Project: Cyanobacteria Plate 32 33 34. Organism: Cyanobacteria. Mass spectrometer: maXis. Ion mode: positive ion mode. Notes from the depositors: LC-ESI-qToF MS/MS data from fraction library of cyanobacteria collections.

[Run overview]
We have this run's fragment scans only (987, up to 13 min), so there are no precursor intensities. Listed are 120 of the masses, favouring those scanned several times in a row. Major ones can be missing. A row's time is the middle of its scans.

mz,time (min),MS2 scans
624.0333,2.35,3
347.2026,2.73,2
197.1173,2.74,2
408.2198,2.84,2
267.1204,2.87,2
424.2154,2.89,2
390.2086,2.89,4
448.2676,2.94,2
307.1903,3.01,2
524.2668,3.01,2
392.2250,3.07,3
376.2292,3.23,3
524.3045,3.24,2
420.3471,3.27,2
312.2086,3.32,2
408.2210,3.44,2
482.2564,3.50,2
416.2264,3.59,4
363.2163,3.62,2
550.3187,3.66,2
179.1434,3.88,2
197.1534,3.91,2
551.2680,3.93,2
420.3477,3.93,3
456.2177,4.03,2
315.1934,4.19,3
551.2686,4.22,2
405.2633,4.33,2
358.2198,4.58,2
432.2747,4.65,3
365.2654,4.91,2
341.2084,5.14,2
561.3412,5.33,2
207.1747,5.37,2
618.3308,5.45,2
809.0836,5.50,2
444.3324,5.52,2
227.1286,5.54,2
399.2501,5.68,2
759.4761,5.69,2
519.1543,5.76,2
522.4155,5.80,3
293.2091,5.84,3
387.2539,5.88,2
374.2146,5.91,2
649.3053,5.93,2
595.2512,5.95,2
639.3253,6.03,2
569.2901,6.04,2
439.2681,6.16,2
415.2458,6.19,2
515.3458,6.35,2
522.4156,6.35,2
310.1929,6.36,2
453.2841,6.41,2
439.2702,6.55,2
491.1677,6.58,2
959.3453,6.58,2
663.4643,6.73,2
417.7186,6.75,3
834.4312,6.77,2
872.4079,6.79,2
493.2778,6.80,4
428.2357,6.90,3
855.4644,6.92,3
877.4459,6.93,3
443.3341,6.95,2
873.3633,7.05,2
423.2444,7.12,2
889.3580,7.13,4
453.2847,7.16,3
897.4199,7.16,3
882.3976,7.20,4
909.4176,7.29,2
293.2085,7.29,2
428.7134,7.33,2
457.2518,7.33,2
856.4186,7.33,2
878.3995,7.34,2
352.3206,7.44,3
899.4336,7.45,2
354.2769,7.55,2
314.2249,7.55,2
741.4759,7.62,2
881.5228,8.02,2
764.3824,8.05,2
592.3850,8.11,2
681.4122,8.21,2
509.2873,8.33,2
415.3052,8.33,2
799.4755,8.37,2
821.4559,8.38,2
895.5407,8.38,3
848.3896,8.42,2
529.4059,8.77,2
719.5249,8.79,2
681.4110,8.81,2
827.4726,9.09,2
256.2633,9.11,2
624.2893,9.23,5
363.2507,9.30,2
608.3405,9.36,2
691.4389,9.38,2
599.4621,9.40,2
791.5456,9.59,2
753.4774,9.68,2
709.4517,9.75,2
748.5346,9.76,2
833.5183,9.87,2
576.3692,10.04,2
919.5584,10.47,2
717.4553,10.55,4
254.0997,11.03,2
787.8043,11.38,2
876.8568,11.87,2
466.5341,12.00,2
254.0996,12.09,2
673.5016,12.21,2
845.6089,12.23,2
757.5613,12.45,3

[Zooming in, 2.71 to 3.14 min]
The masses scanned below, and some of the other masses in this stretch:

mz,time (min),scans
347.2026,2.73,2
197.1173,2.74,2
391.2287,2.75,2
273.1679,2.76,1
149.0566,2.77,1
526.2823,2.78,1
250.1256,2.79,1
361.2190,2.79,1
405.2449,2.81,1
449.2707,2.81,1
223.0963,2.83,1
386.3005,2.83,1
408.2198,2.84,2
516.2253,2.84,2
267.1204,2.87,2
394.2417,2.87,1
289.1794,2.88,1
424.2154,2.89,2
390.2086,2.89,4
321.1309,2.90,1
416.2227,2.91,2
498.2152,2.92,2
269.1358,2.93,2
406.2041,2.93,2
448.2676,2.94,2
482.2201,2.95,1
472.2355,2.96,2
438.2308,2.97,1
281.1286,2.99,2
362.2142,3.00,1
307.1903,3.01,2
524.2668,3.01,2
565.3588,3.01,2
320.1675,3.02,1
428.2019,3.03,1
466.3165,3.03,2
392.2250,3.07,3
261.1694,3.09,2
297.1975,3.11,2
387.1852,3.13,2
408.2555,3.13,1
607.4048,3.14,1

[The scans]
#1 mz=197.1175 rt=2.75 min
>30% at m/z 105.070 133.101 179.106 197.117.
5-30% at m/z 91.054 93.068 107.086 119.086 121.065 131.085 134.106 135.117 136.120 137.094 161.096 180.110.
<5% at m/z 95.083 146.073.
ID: Ion formula C11H17O3+; adduct and structure open.
Peaks: 197.117 C11H17O3+ precursor; 179.106 C11H15O2+ loss of H2O; 161.096 C11H13O+ loss of 2 H2O; 135.117 C10H15+ loss of CH2O3; 133.101 C10H13+ loss of CH2O2 + H2O; 131.085 C10H11+; 121.065 C8H9O+ loss of C3H8O2; 119.086 C9H11+ loss of C2H6O3; 107.086 C8H11+ loss of C3H6O3; 105.070 C8H9+ loss of C3H8O3; 91.054 C7H7+

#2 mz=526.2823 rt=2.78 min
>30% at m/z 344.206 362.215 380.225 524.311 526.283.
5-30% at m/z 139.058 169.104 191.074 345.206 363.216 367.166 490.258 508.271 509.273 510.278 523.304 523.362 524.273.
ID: Tentative composition C27H44NO7S+.
Peaks: 526.283 C27H44NO7S+ precursor; 508.271 C27H42NO6S+ loss of H2O; 380.225 C21H34NO3S+; 345.206 C21H29O4+; 191.074 C8H15O3S+; 169.104 C10H17S+; 139.058 C8H11S+

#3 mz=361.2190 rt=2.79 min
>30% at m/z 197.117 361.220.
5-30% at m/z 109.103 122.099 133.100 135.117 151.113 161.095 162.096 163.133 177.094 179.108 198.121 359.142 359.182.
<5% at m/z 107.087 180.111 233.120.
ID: By mass alone: 163.133 C8H19O3+, 135.117 C10H15+.

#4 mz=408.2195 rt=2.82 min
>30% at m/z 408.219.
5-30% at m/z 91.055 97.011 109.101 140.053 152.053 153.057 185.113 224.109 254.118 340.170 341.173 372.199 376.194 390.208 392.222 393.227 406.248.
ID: Tentative composition C22H34NO4S+. Another ion of the same compound would help confirm this.
Peaks: 408.219 C22H34NO4S+ precursor; 390.208 C22H32NO3S+ loss of H2O; 376.194 C21H30NO3S+ loss of CH4O; 372.199 C22H30NO2S+ loss of 2 H2O; 152.053 C8H10NS+; 140.053 C7H10NS+; 109.101 C8H13+; 97.011 C5H5S+; 91.055 C7H7+

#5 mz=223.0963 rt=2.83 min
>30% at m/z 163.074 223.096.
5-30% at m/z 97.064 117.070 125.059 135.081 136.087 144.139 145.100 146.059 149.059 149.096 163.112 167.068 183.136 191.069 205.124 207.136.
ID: Ion formula C12H15O4+; adduct and structure open.
Peaks: 223.096 C12H15O4+ precursor; 191.069 C11H11O3+ loss of CH4O; 163.074 C10H11O2+ loss of C2H4O2; 149.096 C10H13O+ loss of C2H2O3; 149.059 C9H9O2+ loss of C3H6O2; 135.081 C9H11O+ loss of C3H4O3; 125.059 C7H9O2+ loss of C5H6O2; 117.070 C9H9+; 97.064 C6H9O+

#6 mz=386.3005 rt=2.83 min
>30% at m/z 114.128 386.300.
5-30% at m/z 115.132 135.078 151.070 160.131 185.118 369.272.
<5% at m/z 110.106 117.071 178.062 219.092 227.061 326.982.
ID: Tentative composition C20H40N3O4+.
Peaks: 386.300 C20H40N3O4+ precursor; 369.272 C20H37N2O4+ loss of NH3; 185.118 C10H17O3+; 151.070 C4H11N2O4+; 135.078 C7H9N3+•; 117.071 C9H9+; 114.128 C7H16N+

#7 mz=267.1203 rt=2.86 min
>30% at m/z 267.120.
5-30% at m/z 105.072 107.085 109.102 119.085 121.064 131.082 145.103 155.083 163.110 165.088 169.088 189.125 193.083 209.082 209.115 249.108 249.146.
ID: Tentative composition C12H20NaO5+.
Peaks: 267.120 C12H20NaO5+ precursor; 209.115 C10H18NaO3+ loss of C2H2O2; 193.083 C9H14NaO3+ loss of C3H6O2; 189.125 C11H18NaO+ loss of CH2O4; 165.088 C8H14NaO2+; 163.110 C9H16NaO+; 121.064 C8H9O+; 119.085 C9H11+; 109.102 C8H13+; 107.085 C8H11+

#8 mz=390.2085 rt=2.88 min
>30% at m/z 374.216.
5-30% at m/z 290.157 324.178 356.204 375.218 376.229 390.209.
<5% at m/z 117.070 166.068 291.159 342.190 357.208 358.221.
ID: Tentative composition C22H32NO3S+. A better scan would help confirm this.

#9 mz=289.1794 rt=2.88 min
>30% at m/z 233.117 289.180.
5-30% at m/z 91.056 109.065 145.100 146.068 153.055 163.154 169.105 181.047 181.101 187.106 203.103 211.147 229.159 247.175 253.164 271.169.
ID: Ion formula C18H25O3+; adduct and structure open.
Peaks: 289.180 C18H25O3+ precursor; 271.169 C18H23O2+ loss of H2O; 233.117 C14H17O3+ loss of C4H8; 229.159 C16H21O+ loss of C2H4O2; 211.147 C16H19+ loss of C2H6O3; 153.055 C8H9O3+; 145.100 C11H13+; 109.065 C7H9O+

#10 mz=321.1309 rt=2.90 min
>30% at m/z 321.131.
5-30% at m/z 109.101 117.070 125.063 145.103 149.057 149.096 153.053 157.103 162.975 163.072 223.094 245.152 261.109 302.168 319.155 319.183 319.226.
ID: Tentative composition C15H22NaO6+.

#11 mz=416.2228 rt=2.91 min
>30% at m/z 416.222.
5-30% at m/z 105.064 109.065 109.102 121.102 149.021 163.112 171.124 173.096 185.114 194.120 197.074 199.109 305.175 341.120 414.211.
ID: Tentative composition C22H35NNaO3S+. Another ion of the same compound would help confirm this.
Peaks: 416.222 C22H35NNaO3S+ precursor; 199.109 C12H16NaO+; 194.120 C8H20NO2S+; 185.114 C8H18NaO3+; 173.096 C12H13O+; 163.112 C11H15O+; 149.021 C6H6NaO3+; 121.102 C9H13+; 109.102 C8H13+; 109.065 C7H9O+

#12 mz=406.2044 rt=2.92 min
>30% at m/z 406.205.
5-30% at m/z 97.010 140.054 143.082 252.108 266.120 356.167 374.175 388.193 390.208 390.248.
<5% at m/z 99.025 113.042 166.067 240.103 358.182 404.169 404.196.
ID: Mass differences fit H2O to 388.193.

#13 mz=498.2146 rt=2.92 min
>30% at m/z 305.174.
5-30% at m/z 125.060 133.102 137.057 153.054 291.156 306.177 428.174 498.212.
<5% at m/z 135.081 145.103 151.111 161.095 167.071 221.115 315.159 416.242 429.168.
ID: By mass alone: 133.102 C10H13+, 125.060 C7H9O2+.

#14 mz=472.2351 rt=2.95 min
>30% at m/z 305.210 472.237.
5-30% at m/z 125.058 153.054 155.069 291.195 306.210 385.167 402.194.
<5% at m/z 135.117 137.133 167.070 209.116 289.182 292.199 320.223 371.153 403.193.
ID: By mass alone: 137.133 C10H17+, 135.117 C10H15+.

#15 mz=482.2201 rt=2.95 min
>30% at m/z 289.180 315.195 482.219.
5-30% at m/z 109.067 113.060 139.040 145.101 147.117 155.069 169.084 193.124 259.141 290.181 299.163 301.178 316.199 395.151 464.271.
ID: By mass alone: 147.117 C11H15+, 145.101 C11H13+.

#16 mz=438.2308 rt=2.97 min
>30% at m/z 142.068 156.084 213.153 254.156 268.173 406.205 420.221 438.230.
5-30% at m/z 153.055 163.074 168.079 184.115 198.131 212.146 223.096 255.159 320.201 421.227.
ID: Mass differences fit H2O to 420.221, CH4O to 406.205.

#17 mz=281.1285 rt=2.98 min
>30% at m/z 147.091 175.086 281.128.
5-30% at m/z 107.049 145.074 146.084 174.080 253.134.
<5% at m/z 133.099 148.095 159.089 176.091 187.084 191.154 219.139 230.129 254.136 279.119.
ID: C17H17N2O2+; most likely C17H16N2O2 as [M+H]+. No structure assigned.
Peaks: 281.128 C17H17N2O2+ precursor; 253.134 C16H17N2O+ loss of CO; 175.086 C10H11N2O+; 147.091 C9H11N2+; 146.084 C9H10N2+•; 107.049 C7H7O+

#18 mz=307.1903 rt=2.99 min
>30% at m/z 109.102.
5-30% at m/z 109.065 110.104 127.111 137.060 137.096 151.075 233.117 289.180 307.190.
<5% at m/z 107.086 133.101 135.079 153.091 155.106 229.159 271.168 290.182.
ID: Ion formula C18H27O4+; adduct and structure open.
Peaks: 307.190 C18H27O4+ precursor; 289.180 C18H25O3+ loss of H2O; 233.117 C14H17O3+ loss of C4H10O; 151.075 C9H11O2+; 137.096 C9H13O+; 137.060 C8H9O2+; 127.111 C8H15O+; 109.102 C8H13+; 109.065 C7H9O+

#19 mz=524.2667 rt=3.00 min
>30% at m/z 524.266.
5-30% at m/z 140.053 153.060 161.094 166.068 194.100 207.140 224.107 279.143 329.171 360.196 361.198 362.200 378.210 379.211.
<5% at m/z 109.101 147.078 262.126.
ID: C27H42NO7S+; most likely C27H41NO7S as [M+H]+. No structure assigned. A better scan would help confirm this.
Peaks: 524.266 C27H42NO7S+ precursor; 378.210 C21H32NO3S+; 360.196 C24H26NO2+; 262.126 C15H20NOS+; 224.107 C15H14NO+; 207.140 C10H23O2S+; 194.100 C11H16NS+; 166.068 C9H12NS+; 153.060 C8H11NS+•; 140.053 C7H10NS+; 109.101 C8H13+

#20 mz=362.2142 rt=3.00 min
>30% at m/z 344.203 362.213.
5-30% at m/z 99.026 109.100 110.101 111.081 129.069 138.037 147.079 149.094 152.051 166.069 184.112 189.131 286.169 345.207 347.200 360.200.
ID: Mass differences fit H2O to 344.203. By mass alone: 111.081 C7H11O+. Tentative formulas, best first: C21H32NO2S+ 0.24.

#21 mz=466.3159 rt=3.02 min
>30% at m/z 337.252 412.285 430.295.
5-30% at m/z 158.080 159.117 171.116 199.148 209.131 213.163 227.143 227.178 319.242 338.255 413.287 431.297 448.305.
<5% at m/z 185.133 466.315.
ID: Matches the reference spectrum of glycocholic acid. Formula C26H43NO6, ion [M+H]+, structure CC(CCC(=O)NCC(=O)O)C1CCC2C3C(O)CC4CC(O)CCC4(C)C3CC(O)C12C.
Peaks: 466.315 C26H44NO6+ precursor; 448.305 C26H42NO5+ loss of H2O; 430.295 C26H40NO4+ loss of 2 H2O; 412.285 C26H38NO3+ loss of 3 H2O; 337.252 C24H33O+; 319.242 C24H31+; 227.178 C17H23+; 227.143 C16H19O+; 213.163 C16H21+; 209.131 C16H17+; 199.148 C15H19+; 185.133 C14H17+; 171.116 C13H15+; 159.117 C12H15+

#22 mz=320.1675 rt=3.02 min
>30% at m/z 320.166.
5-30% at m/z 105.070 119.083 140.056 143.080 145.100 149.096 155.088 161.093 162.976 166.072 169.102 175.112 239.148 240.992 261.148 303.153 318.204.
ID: Tentative composition C18H26NO2S+. A better scan would help confirm this.

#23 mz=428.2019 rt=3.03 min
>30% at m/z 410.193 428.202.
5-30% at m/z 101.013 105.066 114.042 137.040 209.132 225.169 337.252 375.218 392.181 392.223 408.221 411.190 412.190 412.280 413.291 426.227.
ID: Mass differences fit HCl to 392.223, 2 H2O to 392.181.

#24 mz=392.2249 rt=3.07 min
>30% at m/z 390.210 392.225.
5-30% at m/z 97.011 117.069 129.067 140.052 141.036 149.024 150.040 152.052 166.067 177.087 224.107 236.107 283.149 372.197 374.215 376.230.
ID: Mass differences fit H2O to 374.215.

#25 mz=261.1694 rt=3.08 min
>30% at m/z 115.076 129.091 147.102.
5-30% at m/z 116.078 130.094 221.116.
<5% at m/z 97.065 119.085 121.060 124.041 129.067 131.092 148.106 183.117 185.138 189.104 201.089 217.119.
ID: C13H25O5+; most likely C13H24O5 as [M+H]+. No structure assigned.
Peaks: 147.102 C7H15O3+; 129.091 C7H13O2+; 115.076 C6H11O2+

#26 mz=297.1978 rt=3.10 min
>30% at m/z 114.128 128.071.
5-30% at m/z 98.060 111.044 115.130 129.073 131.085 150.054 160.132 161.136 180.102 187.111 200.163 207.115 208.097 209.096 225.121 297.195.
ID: By mass alone: 131.085 C10H11+, 114.128 C7H16N+.

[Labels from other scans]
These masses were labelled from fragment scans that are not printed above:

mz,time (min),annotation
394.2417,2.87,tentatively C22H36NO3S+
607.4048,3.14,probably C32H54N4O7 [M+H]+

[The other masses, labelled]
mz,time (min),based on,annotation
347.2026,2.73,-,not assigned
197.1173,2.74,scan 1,C11H17O3+
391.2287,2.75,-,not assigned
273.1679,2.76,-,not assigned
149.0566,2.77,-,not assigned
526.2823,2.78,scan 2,tentatively C27H44NO7S+
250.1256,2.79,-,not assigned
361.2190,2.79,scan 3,not assigned
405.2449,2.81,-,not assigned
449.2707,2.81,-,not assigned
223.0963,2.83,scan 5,C12H15O4+
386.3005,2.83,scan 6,tentatively C20H40N3O4+
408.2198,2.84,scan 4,tentatively C22H34NO4S+
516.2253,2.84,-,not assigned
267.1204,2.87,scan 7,tentatively C12H20NaO5+
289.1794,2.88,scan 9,C18H25O3+
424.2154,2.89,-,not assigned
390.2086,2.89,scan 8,tentatively C22H32NO3S+
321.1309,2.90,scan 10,tentatively C15H22NaO6+
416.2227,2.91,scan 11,tentatively C22H35NNaO3S+
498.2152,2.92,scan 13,not assigned
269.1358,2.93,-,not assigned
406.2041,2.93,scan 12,not assigned
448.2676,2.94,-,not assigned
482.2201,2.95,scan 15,not assigned
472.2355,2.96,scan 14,not assigned
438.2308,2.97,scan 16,not assigned
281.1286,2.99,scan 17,probably C17H16N2O2 [M+H]+
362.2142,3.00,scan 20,not assigned
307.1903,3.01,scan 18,C18H27O4+
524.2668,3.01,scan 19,probably C27H41NO7S [M+H]+
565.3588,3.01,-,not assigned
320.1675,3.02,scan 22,tentatively C18H26NO2S+
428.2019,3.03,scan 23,not assigned
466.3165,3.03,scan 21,"putatively glycocholic acid, C26H43NO6 [M+H]+"
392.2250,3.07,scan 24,not assigned
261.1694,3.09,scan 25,probably C13H24O5 [M+H]+
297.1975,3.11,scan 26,not assigned
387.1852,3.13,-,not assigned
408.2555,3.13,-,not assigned